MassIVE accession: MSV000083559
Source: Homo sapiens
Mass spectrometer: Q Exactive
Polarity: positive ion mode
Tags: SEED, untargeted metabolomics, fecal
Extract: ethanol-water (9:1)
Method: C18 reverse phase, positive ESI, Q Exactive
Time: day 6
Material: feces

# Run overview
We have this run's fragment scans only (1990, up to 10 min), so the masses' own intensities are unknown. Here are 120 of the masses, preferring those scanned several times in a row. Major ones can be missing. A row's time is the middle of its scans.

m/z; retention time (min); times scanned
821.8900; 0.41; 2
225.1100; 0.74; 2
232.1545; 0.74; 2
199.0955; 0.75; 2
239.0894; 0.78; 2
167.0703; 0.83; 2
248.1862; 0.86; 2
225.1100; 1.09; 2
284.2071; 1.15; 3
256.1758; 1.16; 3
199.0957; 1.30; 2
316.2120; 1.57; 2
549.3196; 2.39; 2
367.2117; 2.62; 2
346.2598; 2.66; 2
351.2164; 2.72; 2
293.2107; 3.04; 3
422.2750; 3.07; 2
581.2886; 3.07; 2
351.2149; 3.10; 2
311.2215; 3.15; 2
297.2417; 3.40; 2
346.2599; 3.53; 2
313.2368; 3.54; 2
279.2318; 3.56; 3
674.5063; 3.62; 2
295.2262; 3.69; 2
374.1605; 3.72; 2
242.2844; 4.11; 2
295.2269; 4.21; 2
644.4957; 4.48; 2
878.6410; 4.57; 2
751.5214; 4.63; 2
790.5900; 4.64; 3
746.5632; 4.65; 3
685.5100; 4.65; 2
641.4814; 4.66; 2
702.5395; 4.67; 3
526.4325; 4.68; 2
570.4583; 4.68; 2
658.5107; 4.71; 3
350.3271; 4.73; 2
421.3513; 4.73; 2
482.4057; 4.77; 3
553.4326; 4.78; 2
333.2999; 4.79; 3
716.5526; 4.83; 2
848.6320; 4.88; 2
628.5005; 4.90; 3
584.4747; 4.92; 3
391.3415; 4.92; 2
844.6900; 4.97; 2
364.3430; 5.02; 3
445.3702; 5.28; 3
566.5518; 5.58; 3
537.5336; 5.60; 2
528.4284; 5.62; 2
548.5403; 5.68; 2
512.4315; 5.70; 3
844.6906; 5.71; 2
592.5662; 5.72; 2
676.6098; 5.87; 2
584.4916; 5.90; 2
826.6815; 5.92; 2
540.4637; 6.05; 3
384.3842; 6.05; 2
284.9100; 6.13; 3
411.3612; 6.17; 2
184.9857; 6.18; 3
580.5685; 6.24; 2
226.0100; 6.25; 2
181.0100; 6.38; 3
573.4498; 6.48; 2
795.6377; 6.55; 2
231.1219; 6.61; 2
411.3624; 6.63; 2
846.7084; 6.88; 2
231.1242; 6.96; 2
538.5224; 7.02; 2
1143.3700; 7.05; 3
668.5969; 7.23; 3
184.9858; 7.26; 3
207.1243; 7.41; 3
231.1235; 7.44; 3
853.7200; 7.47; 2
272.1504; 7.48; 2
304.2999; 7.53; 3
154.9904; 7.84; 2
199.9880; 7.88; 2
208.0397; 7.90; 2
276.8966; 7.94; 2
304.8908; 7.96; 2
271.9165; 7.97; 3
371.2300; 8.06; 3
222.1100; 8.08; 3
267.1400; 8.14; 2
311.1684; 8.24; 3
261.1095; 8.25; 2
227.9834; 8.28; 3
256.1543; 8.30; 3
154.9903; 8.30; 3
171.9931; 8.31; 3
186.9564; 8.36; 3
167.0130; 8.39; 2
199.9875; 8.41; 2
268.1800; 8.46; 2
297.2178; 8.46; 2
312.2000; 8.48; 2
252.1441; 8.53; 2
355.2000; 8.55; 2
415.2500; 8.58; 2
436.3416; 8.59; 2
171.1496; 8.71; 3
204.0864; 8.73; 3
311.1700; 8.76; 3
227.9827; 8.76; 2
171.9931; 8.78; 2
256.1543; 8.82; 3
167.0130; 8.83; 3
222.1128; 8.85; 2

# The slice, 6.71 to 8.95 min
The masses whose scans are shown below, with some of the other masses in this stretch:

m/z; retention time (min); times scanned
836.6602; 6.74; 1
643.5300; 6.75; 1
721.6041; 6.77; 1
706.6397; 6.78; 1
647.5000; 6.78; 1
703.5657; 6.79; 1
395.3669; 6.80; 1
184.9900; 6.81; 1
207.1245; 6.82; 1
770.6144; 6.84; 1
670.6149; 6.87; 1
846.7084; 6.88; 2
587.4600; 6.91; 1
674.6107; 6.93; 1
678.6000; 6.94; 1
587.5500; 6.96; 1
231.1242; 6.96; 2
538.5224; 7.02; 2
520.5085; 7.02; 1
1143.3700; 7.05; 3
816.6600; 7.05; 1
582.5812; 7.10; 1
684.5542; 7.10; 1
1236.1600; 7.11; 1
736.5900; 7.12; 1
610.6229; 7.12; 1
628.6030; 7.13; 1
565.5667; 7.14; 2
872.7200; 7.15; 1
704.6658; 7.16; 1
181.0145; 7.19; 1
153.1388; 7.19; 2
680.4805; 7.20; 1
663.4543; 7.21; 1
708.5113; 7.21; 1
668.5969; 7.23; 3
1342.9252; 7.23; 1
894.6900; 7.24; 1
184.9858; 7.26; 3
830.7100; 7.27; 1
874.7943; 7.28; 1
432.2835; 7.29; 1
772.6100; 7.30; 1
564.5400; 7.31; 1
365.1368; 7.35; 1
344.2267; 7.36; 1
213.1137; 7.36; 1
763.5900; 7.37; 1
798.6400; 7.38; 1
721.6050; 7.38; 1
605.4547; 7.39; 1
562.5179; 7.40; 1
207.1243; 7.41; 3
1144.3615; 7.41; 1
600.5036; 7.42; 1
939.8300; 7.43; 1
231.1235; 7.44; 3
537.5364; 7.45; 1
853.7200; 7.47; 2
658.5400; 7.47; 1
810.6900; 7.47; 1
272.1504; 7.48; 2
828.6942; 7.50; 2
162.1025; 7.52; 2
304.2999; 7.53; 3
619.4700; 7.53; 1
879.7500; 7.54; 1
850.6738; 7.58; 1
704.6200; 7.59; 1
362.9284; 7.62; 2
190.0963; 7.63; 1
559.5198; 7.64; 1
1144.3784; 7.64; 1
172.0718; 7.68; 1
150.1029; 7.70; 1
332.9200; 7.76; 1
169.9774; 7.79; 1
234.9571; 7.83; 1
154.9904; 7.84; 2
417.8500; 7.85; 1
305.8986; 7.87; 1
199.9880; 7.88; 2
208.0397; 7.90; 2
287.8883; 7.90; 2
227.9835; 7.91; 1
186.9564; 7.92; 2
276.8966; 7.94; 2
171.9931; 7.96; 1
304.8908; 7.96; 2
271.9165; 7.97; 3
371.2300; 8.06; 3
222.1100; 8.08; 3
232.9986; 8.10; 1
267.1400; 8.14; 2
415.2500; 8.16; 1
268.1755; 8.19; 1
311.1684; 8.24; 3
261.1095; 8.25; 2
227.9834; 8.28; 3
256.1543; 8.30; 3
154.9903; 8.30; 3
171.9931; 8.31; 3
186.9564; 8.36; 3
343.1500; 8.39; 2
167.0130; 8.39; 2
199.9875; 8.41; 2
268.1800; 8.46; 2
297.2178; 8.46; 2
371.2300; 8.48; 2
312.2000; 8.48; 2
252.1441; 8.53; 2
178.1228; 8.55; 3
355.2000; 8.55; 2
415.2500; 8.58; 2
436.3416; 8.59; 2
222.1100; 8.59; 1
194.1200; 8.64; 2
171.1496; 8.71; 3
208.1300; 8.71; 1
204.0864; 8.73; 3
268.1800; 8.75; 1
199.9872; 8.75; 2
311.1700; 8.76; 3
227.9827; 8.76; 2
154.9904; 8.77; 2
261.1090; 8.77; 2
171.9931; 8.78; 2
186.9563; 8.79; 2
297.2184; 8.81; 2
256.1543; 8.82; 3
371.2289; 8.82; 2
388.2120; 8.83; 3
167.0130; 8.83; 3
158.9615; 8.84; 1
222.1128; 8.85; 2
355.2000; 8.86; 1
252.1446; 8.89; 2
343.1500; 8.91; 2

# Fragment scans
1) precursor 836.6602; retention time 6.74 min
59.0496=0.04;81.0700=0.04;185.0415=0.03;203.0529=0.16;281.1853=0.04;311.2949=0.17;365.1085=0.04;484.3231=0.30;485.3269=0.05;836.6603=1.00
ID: A weak lead: HexCer 41:1;O3, C47H91NO9, [M+Na]+. Estimated probability 0.51.
Peaks: 59.0496: C3H7O+ | 81.0700: C6H9+ | 185.0415: C6H10NaO5+ | 203.0529: C6H12NaO6+ | 311.2949: C20H39O2+ | 484.3231: C24H47NNaO7+ | 836.6603: precursor

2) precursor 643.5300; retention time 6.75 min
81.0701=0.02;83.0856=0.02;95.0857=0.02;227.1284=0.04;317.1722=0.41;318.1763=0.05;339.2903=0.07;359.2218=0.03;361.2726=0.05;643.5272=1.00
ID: Tentative composition C39H72NaO5+.
Peaks: 81.0701: C6H9+ | 83.0856: C6H11+ | 95.0857: C7H11+ | 227.1284: C12H19O4+ | 317.1722: C17H26NaO4+ | 339.2903: C21H39O3+ | 359.2218: C20H32NaO4+ | 643.5272: precursor

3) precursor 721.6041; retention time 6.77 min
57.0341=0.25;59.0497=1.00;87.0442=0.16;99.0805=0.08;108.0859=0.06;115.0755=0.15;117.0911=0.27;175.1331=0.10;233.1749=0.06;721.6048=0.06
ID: Small ions: 87.0442 C4H7O2+, 59.0497 C3H7O+, 57.0341 C3H5O+. No formula scored well. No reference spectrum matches.

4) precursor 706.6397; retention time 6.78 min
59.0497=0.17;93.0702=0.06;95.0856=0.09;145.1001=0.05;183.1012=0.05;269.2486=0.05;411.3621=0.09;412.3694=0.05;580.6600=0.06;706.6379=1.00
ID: Small ions: 95.0856 C7H11+, 93.0702 C7H9+, 59.0497 C3H7O+. No formula scored well. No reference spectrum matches.

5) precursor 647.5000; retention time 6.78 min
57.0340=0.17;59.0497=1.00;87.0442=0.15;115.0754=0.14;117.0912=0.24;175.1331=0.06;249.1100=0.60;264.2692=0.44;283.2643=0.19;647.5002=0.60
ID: Small ions: 87.0442 C4H7O2+, 59.0497 C3H7O+, 57.0340 C3H5O+. Tentative formulas, best first: C38H67N2O6+, score 0.25. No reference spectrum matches.

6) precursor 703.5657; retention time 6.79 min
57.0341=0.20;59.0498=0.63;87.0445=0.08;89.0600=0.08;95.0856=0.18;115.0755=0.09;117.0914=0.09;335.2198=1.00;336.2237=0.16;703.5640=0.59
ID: Likely formula C45H76O4 ([M+Na]+, ion C45H76NaO4+). A better scan would help confirm this. Estimated probability 0.74.
Peaks: 57.0341: C3H5O+ | 59.0498: C3H7O+ | 87.0445: C4H7O2+ | 95.0856: C7H11+ | 115.0755: C6H11O2+ | 117.0914: C6H13O2+ | 335.2198: C18H32NaO4+ | 703.5640: precursor

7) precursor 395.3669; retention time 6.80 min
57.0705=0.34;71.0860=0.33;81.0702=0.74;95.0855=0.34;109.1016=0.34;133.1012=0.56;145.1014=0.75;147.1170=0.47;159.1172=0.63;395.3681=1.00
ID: Likely formula C29H50O2 ([M+H-2H2O]+, ion C29H47+). Estimated probability 0.86. Likely class: Steroids and steroid derivatives.
Peaks: 57.0705: C4H9+ | 71.0860: C5H11+ | 81.0702: C6H9+ | 95.0855: C7H11+ | 109.1016: C8H13+ | 133.1012: C10H13+ | 145.1014: C11H13+ | 147.1170: C11H15+ | 159.1172: C12H15+ | 395.3681: precursor

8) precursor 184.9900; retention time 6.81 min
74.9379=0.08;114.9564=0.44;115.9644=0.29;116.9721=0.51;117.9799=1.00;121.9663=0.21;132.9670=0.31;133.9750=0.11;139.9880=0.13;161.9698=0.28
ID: Likely inorganic or metal-containing ion. Estimated probability 0.80.

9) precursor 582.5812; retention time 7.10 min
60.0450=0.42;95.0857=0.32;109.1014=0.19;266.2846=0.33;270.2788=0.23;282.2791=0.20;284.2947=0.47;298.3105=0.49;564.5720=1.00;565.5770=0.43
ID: A weak lead: Cer 37:0;O2, C37H75NO3, [M+H]+. Estimated probability 0.55.
Peaks: 60.0450: C2H6NO+ | 95.0857: C7H11+ | 109.1014: C8H13+ | 266.2846: C18H36N+ | 270.2788: C17H36NO+ | 282.2791: C18H36NO+ | 284.2947: C18H38NO+ | 298.3105: C19H40NO+ | 564.5720: C37H74NO2+

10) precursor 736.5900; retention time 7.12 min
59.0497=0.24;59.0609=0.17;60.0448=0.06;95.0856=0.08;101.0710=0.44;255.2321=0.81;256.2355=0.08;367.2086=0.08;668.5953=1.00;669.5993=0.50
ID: Small ions: 101.0710 C4H9N2O+, 95.0856 C7H11+, 60.0448 C2H6NO+, 59.0609 C2H7N2+, 59.0497 C3H7O+. No formula scored well. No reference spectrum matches.

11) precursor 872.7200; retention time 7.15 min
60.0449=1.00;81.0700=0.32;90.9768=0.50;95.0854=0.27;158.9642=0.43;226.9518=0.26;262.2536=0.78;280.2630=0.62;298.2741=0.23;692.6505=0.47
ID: Probably HexCer 44:1;O4, C50H97NO10, as [M+H]+. Estimated probability 0.80.
Peaks: 60.0449: C2H6NO+ | 81.0700: C6H9+ | 95.0854: C7H11+ | 262.2536: C18H32N+ | 280.2630: C18H34NO+ | 298.2741: C18H36NO2+ | 692.6505: C48H84O2+•

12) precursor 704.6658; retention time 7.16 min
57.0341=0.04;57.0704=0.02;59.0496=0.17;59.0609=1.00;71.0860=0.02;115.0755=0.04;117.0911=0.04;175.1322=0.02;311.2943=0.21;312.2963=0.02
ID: Small ions: 59.0609 C2H7N2+, 59.0496 C3H7O+. Tentative formulas, best first: C44H86N3O3+, score 0.35. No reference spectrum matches.

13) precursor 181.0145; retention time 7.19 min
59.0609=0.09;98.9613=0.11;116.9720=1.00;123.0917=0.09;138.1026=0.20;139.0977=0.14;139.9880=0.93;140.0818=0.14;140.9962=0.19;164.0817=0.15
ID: Probably not a sample metabolite as such: nickel adduct ion, NiC6H9N3+. Estimated probability 0.54.

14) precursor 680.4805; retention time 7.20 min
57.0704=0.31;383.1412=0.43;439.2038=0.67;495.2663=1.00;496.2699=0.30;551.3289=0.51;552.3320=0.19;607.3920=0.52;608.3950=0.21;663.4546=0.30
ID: [M+NH4]+ of C42H63O4P, probably Tris(2,4-di-tert-butylphenyl)phosphate, CC(C)(C)c1ccc(OP(=O)(Oc2ccc(C(C)(C)C)cc2C(C)(C)C)Oc2ccc(C(C)(C)C)cc2C(C)(C)C)c(C(C)(C)C)c1. Estimated probability 0.86. Likely class: Organic phosphoric acids and derivatives.
Peaks: 57.0704: C4H9+ from *C(C)(C)C | 383.1412: C22H24O4P+ | 439.2038: C26H32O4P+ | 495.2663: C30H40O4P+ | 551.3289: C34H48O4P+ | 607.3920: C38H56O4P+ | 663.4546: C42H64O4P+
Structure candidates for C42H63O4P [M+NH4]+, most likely first: Tris(2,4-di-tert-butylphenyl)phosphate, CC(C)(C)c1ccc(OP(=O)(Oc2ccc(C(C)(C)C)cc2C(C)(C)C)Oc2ccc(C(C)(C)C)cc2C(C)(C)C)c(C(C)(C)C)c1 0.86 | not listed 0.14

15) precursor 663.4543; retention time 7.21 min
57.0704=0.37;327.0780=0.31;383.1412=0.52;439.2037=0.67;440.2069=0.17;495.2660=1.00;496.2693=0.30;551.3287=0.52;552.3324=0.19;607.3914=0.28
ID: Comes out with scan 14, and together they fit one molecule, C42H63O4P, as [M+NH4]+ there and [M+H]+ here. Level 2: Tris(2,4-di-tert-butylphenyl)phosphate | C42H63O4P | [M+H]+ | CC(C)(C)c1ccc(OP(=O)(Oc2ccc(C(C)(C)C)cc2C(C)(C)C)Oc2ccc(C(C)(C)C)cc2C(C)(C)C)c(C(C)(C)C)c1 Regioisomers cannot be ruled out by MS2.
Peaks: 327.0780: C18H16O4P+ | 383.1412: C22H24O4P+ | 439.2037: C26H32O4P+ | 495.2660: C30H40O4P+ | 551.3287: C34H48O4P+ | 607.3914: C38H56O4P+

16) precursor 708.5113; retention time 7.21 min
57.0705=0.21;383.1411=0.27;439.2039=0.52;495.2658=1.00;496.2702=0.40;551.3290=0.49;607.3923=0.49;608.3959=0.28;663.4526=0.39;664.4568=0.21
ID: Losses from the precursor: C2H7N to 663.4526. Small ions: 57.0705 C4H9+. No formula scored well. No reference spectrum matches.

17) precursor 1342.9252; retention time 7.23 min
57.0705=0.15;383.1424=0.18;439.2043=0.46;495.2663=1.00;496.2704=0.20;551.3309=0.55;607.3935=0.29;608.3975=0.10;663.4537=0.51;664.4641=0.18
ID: Appears at about the same time as scan 14, and together they fit one molecule, C42H63O4P, as [M+NH4]+ there and [2M+NH4]+ here. [2M+NH4]+ of C42H63O4P, probably Tris(2,4-di-tert-butylphenyl)phosphate, CC(C)(C)c1ccc(OP(=O)(Oc2ccc(C(C)(C)C)cc2C(C)(C)C)Oc2ccc(C(C)(C)C)cc2C(C)(C)C)c(C(C)(C)C)c1. Another ion of the same compound would help confirm this. Estimated probability 0.75.
Peaks: 57.0705: C4H9+ from *C(C)(C)C

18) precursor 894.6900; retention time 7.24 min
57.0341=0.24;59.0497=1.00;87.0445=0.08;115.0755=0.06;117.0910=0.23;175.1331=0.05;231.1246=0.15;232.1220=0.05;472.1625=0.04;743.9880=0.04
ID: Small ions: 87.0445 C4H7O2+, 59.0497 C3H7O+, 57.0341 C3H5O+. No formula scored well. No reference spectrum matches.

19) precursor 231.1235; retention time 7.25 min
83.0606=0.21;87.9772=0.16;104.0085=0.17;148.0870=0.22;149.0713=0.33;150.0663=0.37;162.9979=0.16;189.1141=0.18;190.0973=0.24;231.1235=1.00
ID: Tentative composition C12H15N4O+. Estimated probability 0.64.
Peaks: 83.0606: C4H7N2+ | 148.0870: C8H10N3+ | 149.0713: C8H9N2O+ | 150.0663: C7H8N3O+ | 189.1141: C10H13N4+ | 190.0973: C10H12N3O+ | 231.1235: precursor

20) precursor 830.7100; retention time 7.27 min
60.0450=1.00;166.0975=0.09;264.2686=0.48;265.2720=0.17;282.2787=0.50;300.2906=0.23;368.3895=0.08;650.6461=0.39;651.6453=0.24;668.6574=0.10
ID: Likely formula C48H95NO9 ([M+H]+, ion C48H96NO9+). Estimated probability 0.90.
Peaks: 60.0450: C2H6NO+ | 264.2686: C18H34N+ | 282.2787: C18H36NO+ | 300.2906: C18H38NO2+ | 368.3895: C24H50NO+ | 650.6461: C42H84NO3+ | 651.6453: C46H83O+ | 668.6574: C42H86NO4+

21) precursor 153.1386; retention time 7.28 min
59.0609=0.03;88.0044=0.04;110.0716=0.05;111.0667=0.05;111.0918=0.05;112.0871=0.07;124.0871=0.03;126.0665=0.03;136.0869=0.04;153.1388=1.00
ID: Tentative composition C9H17N2+. A better scan would help confirm this.

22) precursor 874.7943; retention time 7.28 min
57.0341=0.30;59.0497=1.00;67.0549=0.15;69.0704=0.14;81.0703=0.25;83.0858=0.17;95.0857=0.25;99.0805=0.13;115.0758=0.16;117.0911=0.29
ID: Small ions: 95.0857 C7H11+, 83.0858 C6H11+, 81.0703 C6H9+, 69.0704 C5H9+, 67.0549 C5H7+, 59.0497 C3H7O+, 57.0341 C3H5O+. No formula scored well. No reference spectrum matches.

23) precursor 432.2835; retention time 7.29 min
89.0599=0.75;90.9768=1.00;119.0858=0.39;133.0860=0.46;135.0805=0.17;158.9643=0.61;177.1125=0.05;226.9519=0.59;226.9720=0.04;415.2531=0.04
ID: Tentative composition C18H42NO10+. Some main peaks are unassigned, so the spectrum may be mixed.

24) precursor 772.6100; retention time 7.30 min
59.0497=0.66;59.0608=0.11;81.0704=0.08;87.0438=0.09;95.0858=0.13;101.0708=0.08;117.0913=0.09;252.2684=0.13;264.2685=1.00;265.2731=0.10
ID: Small ions: 101.0708 C4H9N2O+, 95.0858 C7H11+, 87.0438 C4H7O2+, 81.0704 C6H9+, 59.0608 C2H7N2+, 59.0497 C3H7O+. No formula scored well. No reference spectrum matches.

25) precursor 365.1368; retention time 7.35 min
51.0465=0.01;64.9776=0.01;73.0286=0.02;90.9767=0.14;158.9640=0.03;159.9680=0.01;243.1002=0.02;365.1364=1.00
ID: Tentative composition C20H22NaO5+. Another ion of the same compound would help confirm this.

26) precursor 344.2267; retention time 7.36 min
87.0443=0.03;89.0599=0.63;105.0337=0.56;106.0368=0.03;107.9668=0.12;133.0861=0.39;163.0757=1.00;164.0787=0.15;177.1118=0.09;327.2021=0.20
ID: [M+NH4]+ of C14H30O8, probably heptaethylene glycol, OCCOCCOCCOCCOCCOCCOCCO. Estimated probability 0.89.
Peaks: 89.0599: C4H9O2+ from *CCOCCO | 105.0337: C7H5O+ | 133.0861: C6H13O3+ from *CCOCCOCCO | 163.0757: C10H11O2+ | 177.1118: C8H17O4+ from *CCOCCOCCOCCO | 327.2021: C14H31O8+
Structure candidates for C14H30O8 [M+NH4]+, most likely first: heptaethylene glycol, OCCOCCOCCOCCOCCOCCOCCO 0.89 | not listed 0.11

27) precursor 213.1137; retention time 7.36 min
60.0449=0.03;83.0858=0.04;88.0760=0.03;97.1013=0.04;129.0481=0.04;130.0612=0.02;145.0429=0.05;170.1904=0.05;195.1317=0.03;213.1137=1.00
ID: Tentative composition C12H13N4+. Another ion of the same compound would help confirm this.

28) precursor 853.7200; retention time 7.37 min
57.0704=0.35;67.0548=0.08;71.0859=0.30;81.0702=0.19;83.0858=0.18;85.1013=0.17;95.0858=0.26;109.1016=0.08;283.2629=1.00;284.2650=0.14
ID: Tentative composition C53H98NaO6+.
Peaks: 57.0704: C4H9+ | 67.0548: C5H7+ | 71.0859: C5H11+ | 81.0702: C6H9+ | 83.0858: C6H11+ | 85.1013: C6H13+ | 95.0858: C7H11+ | 109.1016: C8H13+ | 283.2629: C18H35O2+

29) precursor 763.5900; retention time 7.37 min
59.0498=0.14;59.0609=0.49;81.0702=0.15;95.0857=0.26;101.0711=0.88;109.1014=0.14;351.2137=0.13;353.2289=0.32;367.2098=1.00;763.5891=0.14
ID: Small ions: 109.1014 C8H13+, 101.0711 C4H9N2O+, 95.0857 C7H11+, 81.0702 C6H9+, 59.0609 C2H7N2+, 59.0498 C3H7O+. No formula scored well. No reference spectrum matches.

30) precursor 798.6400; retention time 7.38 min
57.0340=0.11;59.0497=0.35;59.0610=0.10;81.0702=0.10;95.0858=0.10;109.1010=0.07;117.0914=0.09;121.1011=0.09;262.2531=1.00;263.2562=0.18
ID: A weak lead: HexCer 40:2;O3, C46H87NO9, [M+H]+. Estimated probability 0.58.
Peaks: 57.0340: C3H5O+ | 59.0497: C3H7O+ | 81.0702: C6H9+ | 95.0858: C7H11+ | 109.1010: C8H13+ | 117.0914: C6H13O2+ | 121.1011: C9H13+ | 262.2531: C18H32N+

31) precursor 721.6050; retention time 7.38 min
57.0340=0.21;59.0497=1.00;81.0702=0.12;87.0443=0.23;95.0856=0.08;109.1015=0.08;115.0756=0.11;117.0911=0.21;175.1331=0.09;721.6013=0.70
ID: Small ions: 109.1015 C8H13+, 95.0856 C7H11+, 87.0443 C4H7O2+, 81.0702 C6H9+, 59.0497 C3H7O+, 57.0340 C3H5O+. No formula scored well. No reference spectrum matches.

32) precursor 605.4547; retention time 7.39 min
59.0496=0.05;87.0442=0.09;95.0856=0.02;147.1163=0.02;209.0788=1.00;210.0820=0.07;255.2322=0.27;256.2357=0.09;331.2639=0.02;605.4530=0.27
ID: Tentative composition C38H62NaO4+. Another ion of the same compound would help confirm this. Estimated probability 0.67.
Peaks: 59.0496: C3H7O+ | 87.0442: C4H7O2+ | 209.0788: C9H14NaO4+ | 255.2322: C16H31O2+ | 605.4530: precursor

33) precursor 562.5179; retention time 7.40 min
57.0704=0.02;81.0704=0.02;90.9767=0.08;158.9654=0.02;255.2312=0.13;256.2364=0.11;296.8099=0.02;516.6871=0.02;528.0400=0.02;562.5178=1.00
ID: Tentative composition C36H68NO3+. A better scan would help confirm this.

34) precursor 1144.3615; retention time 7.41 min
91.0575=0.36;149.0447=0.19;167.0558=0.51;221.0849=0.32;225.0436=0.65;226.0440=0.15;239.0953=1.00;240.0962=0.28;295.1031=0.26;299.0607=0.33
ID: Likely siloxane background ion. Estimated probability 0.95.

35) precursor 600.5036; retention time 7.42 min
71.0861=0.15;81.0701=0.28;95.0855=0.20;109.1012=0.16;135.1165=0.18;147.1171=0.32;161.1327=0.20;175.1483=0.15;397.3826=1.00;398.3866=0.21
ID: Tentative composition C38H66NO4+. A better scan would help confirm this. Estimated probability 0.75.
Peaks: 71.0861: C5H11+ | 81.0701: C6H9+ | 95.0855: C7H11+ | 109.1012: C8H13+ | 135.1165: C10H15+ | 147.1171: C11H15+ | 161.1327: C12H17+ | 175.1483: C13H19+ | 397.3826: C29H49+

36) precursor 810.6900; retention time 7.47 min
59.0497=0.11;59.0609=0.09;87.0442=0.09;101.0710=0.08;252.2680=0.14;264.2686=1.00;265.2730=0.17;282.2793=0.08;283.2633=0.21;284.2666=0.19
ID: Small ions: 101.0710 C4H9N2O+, 87.0442 C4H7O2+, 59.0609 C2H7N2+, 59.0497 C3H7O+. No formula scored well. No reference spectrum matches.

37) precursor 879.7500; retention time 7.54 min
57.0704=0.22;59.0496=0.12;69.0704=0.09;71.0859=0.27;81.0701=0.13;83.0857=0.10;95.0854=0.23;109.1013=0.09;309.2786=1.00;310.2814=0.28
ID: Small ions: 109.1013 C8H13+, 95.0854 C7H11+, 83.0857 C6H11+, 81.0701 C6H9+, 71.0859 C5H11+, 69.0704 C5H9+, 59.0496 C3H7O+, 57.0704 C4H9+. No formula scored well. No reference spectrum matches.

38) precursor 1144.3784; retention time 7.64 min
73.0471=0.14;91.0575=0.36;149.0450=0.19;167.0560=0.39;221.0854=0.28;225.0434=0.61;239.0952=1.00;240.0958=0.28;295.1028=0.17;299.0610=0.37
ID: Likely siloxane background ion. Estimated probability 0.95.

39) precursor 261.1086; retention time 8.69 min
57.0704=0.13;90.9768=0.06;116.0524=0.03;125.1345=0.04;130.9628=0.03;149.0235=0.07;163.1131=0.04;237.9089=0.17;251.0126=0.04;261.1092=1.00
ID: Likely inorganic or metal-containing ion. A better scan would help confirm this. Estimated probability 0.72.

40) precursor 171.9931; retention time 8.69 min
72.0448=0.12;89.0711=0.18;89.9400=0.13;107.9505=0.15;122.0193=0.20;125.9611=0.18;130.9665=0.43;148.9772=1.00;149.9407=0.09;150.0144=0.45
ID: Likely inorganic or metal-containing ion. A better scan would help confirm this. Estimated probability 0.78.

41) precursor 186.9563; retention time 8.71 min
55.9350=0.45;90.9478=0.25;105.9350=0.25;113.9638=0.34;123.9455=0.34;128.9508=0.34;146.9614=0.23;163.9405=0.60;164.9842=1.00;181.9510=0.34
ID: Likely inorganic or metal-containing ion. Estimated probability 0.80.

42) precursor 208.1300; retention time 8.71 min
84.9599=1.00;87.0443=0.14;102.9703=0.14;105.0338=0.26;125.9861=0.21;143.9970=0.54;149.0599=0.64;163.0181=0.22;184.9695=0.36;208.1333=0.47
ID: Small ions: 87.0443 C4H7O2+. No formula scored well. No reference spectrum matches.

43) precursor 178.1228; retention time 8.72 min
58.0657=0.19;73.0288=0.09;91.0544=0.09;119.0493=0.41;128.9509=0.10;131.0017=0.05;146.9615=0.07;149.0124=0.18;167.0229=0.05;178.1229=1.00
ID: [M]+ of C11H16NO; a weak lead is trimethyl(phenacyl)azanium, C[N+](C)(C)CC(=O)c1ccccc1 or something close to it. Estimated probability 0.51.
Peaks: 58.0657: C3H8N+ | 91.0544: C7H7+ | 119.0493: C8H7O+ | 178.1229: precursor
Structure candidates for C11H16NO [M]+, most likely first: trimethyl(phenacyl)azanium, C[N+](C)(C)CC(=O)c1ccccc1 0.44 | not listed 0.56

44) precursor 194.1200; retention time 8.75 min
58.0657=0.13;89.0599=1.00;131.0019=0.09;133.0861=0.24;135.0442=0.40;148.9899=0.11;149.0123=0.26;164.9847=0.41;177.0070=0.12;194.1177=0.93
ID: Likely formula C11H15NO2 ([M+H]+, ion C11H16NO2+). Estimated probability 0.87.
Peaks: 58.0657: C3H8N+ | 135.0442: C8H7O2+ | 194.1177: precursor

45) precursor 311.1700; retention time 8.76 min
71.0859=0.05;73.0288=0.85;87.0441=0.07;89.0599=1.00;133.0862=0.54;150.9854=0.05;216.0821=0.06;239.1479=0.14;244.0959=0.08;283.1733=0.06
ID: [M+H]+ of C13H26O8; a weak lead is O=COCCOCCOCCOCCOCCOCCO or something close to it. Estimated probability 0.52.
Peaks: 71.0859: C5H11+ | 73.0288: C3H5O2+ | 87.0441: C4H7O2+ | 89.0599: C4H9O2+ | 133.0862: C6H13O3+ | 239.1479: C10H23O6+
Structure candidates for C13H26O8 [M+H]+, most likely first: O=COCCOCCOCCOCCOCCOCCO 0.50 | O=C(O)CCOCCOCCOCCOCCOCCO 0.03 | not listed 0.47

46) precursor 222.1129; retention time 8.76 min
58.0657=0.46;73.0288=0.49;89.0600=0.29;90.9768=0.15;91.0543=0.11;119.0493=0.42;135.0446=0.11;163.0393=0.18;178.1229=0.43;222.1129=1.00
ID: Tentative composition C12H16NO3+. Estimated probability 0.61.
Peaks: 58.0657: C3H8N+ | 73.0288: C3H5O2+ | 91.0543: C7H7+ | 119.0493: C8H7O+ | 135.0446: C8H7O2+ | 163.0393: C9H7O3+ | 178.1229: C11H16NO+ | 222.1129: precursor

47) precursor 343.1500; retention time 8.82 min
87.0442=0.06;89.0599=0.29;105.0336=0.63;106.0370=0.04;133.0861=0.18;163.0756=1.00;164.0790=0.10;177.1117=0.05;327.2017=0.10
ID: Small ions: 89.0599 C4H9O2+, 87.0442 C4H7O2+. Possible markers: 89.0599 (polyethylene glycol unit). Tentative formulas, best first: C15H23N2O7+, score 0.43. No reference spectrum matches.

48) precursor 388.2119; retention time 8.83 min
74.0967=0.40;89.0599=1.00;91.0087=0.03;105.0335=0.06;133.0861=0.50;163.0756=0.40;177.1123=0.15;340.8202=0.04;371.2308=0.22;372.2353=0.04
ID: Tentative composition C22H30NO5+. Estimated probability 0.64.
Peaks: 74.0967: C4H12N+ | 105.0335: C7H5O+ | 163.0756: C10H11O2+

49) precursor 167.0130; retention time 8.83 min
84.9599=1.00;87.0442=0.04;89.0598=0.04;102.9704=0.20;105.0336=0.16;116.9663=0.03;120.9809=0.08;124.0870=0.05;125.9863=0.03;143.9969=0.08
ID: Likely inorganic or metal-containing ion. Estimated probability 0.80.

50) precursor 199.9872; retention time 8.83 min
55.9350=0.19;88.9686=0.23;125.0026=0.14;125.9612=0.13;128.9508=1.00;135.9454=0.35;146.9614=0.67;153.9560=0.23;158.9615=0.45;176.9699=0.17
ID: Likely inorganic or metal-containing ion. Estimated probability 0.80.

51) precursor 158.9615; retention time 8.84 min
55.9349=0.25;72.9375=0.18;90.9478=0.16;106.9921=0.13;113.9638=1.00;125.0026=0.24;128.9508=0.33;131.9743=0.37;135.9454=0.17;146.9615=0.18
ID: Likely salt cluster ion. Estimated probability 0.80.

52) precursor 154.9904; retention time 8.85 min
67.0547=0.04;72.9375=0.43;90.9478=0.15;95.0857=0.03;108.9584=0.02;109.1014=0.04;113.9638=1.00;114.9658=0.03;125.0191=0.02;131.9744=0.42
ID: Likely inorganic or metal-containing ion. Estimated probability 0.80.

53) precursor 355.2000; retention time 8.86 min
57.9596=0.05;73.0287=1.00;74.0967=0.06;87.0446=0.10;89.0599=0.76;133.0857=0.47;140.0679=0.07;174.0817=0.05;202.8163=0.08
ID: Small ions: 89.0599 C4H9O2+, 87.0446 C4H7O2+, 74.0967 C4H12N+, 73.0287 C3H5O2+. Possible markers: 89.0599 (polyethylene glycol unit). No formula scored well. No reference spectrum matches.

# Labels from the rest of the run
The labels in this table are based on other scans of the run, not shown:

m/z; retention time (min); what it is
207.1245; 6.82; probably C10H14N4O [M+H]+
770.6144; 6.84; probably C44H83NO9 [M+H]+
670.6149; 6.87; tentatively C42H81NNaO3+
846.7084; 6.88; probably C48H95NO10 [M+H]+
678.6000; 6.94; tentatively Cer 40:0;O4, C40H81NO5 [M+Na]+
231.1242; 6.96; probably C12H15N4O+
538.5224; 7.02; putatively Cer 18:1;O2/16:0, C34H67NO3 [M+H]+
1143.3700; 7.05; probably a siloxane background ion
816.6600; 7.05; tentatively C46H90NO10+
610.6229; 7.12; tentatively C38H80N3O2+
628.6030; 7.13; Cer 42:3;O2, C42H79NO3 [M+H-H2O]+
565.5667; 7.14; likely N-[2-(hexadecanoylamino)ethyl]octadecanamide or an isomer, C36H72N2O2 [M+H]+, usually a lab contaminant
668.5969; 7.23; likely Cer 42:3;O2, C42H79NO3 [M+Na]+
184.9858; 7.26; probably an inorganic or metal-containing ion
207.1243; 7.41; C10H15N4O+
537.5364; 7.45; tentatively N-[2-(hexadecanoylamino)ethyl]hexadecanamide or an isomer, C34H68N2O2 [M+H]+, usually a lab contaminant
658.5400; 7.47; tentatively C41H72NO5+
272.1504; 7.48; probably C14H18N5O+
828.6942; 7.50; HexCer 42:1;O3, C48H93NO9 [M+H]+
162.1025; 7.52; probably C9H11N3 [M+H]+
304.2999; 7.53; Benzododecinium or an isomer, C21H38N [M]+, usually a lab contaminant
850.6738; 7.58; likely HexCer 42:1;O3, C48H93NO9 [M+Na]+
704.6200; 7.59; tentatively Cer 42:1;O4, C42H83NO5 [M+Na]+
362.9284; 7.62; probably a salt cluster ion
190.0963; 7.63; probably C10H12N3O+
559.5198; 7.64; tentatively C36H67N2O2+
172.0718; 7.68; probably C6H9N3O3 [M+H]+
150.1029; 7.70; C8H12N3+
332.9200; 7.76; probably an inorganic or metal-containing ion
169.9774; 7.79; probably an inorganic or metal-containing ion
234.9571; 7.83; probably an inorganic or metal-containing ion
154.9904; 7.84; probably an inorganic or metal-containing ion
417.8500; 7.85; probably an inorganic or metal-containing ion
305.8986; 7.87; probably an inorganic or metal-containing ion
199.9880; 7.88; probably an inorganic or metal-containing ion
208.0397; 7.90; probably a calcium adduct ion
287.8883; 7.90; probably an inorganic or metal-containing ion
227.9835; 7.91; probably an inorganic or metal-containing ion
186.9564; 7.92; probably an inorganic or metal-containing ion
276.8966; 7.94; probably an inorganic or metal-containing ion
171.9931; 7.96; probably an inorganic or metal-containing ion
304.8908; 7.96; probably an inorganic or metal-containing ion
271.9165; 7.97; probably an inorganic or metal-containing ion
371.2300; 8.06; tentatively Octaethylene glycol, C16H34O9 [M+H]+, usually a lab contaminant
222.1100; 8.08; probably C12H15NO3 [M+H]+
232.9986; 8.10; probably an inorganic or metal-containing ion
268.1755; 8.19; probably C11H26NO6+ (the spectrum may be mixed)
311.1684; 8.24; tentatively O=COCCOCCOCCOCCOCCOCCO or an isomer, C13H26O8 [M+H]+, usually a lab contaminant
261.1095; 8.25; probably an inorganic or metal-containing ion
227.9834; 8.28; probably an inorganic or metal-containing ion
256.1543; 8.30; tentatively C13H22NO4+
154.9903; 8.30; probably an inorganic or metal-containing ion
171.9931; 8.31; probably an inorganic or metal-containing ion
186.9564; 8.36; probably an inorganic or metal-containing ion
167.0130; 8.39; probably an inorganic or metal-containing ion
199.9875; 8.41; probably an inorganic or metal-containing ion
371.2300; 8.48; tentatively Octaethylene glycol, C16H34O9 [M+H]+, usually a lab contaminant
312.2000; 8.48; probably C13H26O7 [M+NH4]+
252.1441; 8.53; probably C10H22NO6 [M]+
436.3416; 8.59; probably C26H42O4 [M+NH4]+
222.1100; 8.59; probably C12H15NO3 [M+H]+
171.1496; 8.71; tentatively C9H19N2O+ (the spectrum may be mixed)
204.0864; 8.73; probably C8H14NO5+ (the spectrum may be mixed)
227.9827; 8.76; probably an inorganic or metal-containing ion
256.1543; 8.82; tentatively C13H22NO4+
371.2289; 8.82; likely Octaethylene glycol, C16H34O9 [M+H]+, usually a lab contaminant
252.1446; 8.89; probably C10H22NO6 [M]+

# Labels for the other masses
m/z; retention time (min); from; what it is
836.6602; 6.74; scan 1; tentatively HexCer 41:1;O3, C47H91NO9 [M+Na]+
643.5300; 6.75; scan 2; tentatively C39H72NaO5+
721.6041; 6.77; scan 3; no label
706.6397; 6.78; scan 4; no label
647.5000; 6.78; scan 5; no label
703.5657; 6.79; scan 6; probably C45H76O4 [M+Na]+
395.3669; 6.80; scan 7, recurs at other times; probably C29H50O2 [M+H-2H2O]+ (perhaps background, or a peak's tail)
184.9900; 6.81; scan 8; probably an inorganic or metal-containing ion
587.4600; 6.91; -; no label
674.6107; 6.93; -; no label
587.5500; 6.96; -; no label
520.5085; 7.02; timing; probably [M+H-H2O]+ of the molecule that gives 538.5224 (putatively Cer 18:1;O2/16:0)
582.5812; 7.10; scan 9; tentatively Cer 37:0;O2, C37H75NO3 [M+H]+
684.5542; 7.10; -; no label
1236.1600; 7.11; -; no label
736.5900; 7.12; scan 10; no label
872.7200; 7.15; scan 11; likely HexCer 44:1;O4, C50H97NO10 [M+H]+
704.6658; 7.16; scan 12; no label
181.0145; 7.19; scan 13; probably a nickel adduct ion
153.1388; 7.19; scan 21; tentatively C9H17N2+
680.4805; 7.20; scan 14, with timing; probably [M+NH4]+ of the molecule that gives 663.4543 (putatively Tris(2,4-di-tert-butylphenyl)phosphate), usually a lab contaminant
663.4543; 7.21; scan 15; putatively Tris(2,4-di-tert-butylphenyl)phosphate, C42H63O4P [M+H]+, usually a lab contaminant
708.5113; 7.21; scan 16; no label
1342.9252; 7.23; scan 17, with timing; probably [2M+NH4]+ of the molecule that gives 663.4543 (putatively Tris(2,4-di-tert-butylphenyl)phosphate), usually a lab contaminant
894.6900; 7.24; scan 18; no label
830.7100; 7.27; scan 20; probably C48H95NO9 [M+H]+
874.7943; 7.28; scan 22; no label
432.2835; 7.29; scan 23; tentatively C18H42NO10+ (the spectrum may be mixed)
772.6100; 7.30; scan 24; no label
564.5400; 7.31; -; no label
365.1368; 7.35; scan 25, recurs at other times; tentatively C20H22NaO5+ (perhaps background, or a peak's tail)
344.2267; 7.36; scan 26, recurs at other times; likely heptaethylene glycol, C14H30O8 [M+NH4]+, usually a lab contaminant (perhaps background, or a peak's tail)
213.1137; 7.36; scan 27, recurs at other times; tentatively C12H13N4+ (perhaps background, or a peak's tail)
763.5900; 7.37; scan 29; no label
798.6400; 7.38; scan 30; tentatively HexCer 40:2;O3, C46H87NO9 [M+H]+
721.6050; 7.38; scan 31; no label
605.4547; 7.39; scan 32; tentatively C38H62NaO4+
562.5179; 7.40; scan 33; tentatively C36H68NO3+
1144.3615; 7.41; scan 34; probably a siloxane background ion
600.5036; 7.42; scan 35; tentatively C38H66NO4+
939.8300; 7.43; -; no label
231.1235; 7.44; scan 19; tentatively C12H15N4O+
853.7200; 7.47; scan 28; tentatively C53H98NaO6+
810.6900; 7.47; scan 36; no label
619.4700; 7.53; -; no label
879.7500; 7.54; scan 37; no label
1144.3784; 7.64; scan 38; probably a siloxane background ion
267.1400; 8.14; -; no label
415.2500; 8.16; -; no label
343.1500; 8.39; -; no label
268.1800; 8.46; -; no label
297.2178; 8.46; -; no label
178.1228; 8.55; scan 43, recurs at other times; tentatively trimethyl(phenacyl)azanium or an isomer, C11H16NO [M]+ (perhaps background, or a peak's tail)
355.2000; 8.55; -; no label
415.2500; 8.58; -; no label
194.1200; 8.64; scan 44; probably C11H15NO2 [M+H]+
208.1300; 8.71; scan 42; no label
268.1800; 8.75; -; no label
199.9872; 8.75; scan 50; probably an inorganic or metal-containing ion
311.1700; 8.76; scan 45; tentatively O=COCCOCCOCCOCCOCCOCCO or an isomer, C13H26O8 [M+H]+, usually a lab contaminant
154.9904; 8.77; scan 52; probably an inorganic or metal-containing ion
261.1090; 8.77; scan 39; probably an inorganic or metal-containing ion
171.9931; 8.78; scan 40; probably an inorganic or metal-containing ion
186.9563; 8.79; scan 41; probably an inorganic or metal-containing ion
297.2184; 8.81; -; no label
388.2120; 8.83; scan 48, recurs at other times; tentatively C22H30NO5+ (perhaps background, or a peak's tail)
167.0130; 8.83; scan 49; probably an inorganic or metal-containing ion
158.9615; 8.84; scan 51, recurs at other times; probably a salt cluster ion (perhaps background, or a peak's tail)
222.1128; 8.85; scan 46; tentatively C12H16NO3+
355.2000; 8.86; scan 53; no label
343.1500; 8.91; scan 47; no label

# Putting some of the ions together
- At 7.02 min, 2 masses probably come from one molecule, putatively Cer 18:1;O2/16:0 (C34H67NO3): 538.5224 [M+H]+ and 520.5085 [M+H-H2O]+.
- At 7.21 min, 3 masses probably come from one molecule, putatively Tris(2,4-di-tert-butylphenyl)phosphate (C42H63O4P), usually a lab contaminant: 663.4543 [M+H]+, 680.4805 [M+NH4]+ and 1342.9252 [2M+NH4]+.